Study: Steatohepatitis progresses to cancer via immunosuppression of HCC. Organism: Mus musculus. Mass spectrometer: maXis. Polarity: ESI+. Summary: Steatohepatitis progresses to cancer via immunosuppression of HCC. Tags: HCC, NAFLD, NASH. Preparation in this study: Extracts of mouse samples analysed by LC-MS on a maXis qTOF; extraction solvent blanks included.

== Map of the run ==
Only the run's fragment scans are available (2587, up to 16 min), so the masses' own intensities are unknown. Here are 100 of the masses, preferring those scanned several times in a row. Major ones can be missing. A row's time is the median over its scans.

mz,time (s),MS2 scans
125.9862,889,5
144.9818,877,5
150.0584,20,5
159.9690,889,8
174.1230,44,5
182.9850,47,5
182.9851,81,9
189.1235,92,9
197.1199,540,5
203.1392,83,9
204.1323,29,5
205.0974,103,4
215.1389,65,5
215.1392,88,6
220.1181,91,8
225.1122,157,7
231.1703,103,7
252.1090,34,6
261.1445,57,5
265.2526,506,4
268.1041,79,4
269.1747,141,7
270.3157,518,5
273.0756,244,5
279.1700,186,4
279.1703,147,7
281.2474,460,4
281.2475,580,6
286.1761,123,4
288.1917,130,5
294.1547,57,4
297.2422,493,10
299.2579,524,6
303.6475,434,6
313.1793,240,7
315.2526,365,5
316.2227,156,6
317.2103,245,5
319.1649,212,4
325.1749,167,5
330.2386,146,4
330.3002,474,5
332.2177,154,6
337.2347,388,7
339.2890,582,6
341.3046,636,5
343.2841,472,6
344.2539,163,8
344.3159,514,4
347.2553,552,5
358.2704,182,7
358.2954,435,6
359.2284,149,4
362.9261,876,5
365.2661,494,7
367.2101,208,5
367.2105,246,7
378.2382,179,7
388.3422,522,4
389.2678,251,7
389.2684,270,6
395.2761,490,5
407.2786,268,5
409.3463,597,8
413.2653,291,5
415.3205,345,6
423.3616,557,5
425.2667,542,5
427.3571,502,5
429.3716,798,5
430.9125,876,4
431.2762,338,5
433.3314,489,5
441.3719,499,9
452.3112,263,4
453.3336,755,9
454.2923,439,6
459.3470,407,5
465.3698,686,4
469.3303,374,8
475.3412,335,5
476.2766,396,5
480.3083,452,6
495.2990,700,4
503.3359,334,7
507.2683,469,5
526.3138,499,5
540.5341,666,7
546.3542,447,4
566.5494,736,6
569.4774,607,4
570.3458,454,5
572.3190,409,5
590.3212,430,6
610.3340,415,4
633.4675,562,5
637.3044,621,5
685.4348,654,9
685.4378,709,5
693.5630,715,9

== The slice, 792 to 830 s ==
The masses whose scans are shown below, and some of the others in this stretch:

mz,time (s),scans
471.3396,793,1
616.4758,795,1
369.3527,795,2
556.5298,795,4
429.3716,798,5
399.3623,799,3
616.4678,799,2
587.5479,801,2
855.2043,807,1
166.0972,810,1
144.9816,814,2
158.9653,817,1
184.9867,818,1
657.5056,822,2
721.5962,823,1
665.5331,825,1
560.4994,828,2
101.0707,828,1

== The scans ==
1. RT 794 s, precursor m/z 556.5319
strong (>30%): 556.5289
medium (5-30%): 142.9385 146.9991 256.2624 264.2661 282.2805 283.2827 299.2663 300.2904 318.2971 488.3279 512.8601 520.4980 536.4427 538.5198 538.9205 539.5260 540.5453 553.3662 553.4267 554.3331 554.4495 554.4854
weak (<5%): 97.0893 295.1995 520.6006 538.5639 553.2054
Probably Cer 34:0;O3, C34H69NO4, as [M+H]+.

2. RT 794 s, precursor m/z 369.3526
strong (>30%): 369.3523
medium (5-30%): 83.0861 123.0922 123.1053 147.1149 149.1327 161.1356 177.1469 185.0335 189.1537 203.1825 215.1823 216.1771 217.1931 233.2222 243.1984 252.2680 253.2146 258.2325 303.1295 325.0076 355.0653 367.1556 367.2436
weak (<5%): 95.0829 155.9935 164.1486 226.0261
Best ion formula, uncertain: C27H45+. A better scan would help confirm this.

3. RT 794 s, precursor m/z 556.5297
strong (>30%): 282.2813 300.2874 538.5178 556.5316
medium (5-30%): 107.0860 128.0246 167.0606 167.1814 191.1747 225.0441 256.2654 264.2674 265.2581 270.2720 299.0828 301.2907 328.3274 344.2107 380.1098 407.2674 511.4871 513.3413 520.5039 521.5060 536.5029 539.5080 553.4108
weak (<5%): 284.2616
Tentatively the lipid Cer 34:0;O3 (C34H69NO4, [M+H]+).

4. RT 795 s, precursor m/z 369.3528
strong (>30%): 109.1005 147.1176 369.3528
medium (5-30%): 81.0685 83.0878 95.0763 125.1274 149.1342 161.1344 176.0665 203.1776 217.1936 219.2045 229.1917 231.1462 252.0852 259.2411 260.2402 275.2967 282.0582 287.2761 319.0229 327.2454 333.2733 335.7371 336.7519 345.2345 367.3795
The ion is C27H45+. A better scan would help confirm this.

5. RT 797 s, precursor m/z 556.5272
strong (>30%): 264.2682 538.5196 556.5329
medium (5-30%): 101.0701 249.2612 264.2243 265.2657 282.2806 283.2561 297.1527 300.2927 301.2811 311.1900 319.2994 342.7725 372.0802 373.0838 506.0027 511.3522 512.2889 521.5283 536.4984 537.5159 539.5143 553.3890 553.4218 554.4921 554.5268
The ion is C34H70NO4+. A better scan would help confirm this.

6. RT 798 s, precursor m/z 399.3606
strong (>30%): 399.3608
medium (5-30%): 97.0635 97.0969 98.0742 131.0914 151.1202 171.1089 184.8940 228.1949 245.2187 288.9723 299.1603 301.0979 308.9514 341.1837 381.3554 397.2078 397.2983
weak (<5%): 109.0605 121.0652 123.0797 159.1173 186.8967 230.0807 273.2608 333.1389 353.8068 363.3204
The ion is C28H47O+. A better scan would help confirm this.

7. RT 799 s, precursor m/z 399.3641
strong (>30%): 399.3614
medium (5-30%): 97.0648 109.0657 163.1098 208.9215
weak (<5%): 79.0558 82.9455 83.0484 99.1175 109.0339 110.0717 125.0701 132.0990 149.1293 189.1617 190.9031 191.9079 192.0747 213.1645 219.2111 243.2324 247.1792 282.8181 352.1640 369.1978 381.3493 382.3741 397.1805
The ion is C28H47O+. A better scan would help confirm this.

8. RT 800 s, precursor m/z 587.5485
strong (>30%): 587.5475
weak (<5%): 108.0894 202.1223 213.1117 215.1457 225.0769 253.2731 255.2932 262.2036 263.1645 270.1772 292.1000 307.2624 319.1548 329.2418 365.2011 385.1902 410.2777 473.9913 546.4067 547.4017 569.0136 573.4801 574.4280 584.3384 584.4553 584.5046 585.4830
Best ion formula, uncertain: C36H72N2NaO2+. This ion alone may not settle the call.

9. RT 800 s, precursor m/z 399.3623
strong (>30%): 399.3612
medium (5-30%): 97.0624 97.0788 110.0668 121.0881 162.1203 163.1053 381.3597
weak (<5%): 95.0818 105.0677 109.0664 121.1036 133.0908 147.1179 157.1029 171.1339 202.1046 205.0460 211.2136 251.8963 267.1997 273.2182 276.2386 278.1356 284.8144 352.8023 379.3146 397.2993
The ion is C28H47O+. A better scan would help confirm this.

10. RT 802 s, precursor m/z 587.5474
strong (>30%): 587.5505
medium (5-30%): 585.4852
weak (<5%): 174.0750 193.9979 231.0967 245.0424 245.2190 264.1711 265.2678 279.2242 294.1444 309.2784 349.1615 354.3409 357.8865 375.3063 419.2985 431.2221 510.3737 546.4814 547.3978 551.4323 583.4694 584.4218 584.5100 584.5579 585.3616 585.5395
Best ion formula, uncertain: C36H72N2NaO2+. This ion alone may not settle the call.

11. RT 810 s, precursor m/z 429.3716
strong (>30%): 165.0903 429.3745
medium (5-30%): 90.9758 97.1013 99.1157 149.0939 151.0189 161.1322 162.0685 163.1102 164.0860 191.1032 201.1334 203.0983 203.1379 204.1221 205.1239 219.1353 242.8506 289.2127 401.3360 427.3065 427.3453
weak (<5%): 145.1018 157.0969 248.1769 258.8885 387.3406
Best ion formula, uncertain: C29H49O2+.

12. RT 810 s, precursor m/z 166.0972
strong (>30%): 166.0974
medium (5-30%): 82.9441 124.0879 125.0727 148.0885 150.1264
The ion is C8H12N3O+.

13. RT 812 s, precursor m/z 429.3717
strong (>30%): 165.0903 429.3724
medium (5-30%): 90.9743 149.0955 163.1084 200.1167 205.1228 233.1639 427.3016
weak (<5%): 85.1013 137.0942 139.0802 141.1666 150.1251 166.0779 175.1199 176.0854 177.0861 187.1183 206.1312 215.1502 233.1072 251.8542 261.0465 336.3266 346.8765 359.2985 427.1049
The ion is C29H49O2+.

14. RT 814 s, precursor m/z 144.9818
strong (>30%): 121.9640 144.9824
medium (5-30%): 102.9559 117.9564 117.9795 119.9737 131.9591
The ion is C2H7ClO3P+. A better scan would help confirm this. Some main peaks are unassigned, so the spectrum may be mixed.

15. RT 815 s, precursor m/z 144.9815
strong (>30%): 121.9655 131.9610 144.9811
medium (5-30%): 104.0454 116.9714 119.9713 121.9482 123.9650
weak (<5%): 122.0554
Reads as inorganic or metal-containing ion. Estimated probability 0.80.

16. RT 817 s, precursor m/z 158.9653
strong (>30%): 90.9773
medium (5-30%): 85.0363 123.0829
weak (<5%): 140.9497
Reads as salt cluster ion. Estimated probability 0.65.

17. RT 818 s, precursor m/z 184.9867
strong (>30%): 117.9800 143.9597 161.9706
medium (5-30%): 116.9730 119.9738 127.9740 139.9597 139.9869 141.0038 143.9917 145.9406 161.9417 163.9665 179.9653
Reads as inorganic or metal-containing ion. Estimated probability 0.80.

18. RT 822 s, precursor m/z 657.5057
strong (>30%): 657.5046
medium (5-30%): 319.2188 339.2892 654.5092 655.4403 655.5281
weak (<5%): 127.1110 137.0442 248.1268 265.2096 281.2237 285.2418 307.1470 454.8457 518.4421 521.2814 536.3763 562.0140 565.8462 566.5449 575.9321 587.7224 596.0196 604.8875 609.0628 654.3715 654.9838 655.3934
Formula: undetermined. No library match.

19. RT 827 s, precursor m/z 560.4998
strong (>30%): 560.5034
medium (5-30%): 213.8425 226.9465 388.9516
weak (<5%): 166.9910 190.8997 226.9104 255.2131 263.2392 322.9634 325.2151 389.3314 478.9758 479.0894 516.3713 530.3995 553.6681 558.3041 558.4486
The ion is C34H67NNaO3+. This ion alone may not settle the call.

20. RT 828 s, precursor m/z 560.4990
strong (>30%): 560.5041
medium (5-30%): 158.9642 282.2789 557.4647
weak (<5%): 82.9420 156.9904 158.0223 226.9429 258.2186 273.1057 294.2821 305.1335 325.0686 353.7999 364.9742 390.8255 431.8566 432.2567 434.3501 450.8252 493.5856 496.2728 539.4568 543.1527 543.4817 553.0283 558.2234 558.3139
The ion is C34H67NNaO3+. This ion alone may not settle the call.

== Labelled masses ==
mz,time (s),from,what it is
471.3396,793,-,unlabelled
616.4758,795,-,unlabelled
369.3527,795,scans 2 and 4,tentatively C27H45+
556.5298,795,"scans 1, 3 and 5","likely Cer 34:0;O3, C34H69NO4 [M+H]+"
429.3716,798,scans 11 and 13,tentatively C29H49O2+
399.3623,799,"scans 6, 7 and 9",probably C28H47O+
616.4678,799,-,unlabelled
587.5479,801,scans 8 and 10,tentatively C36H72N2NaO2+
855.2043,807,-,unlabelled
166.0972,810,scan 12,probably C8H12N3O+
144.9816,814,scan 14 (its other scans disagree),probably C2H7ClO3P+ (the spectrum may be mixed)
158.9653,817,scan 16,probably a salt cluster ion
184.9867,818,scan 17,probably an inorganic or metal-containing ion
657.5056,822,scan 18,unlabelled
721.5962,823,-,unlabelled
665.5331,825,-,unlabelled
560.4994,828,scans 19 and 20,probably C34H67NNaO3+
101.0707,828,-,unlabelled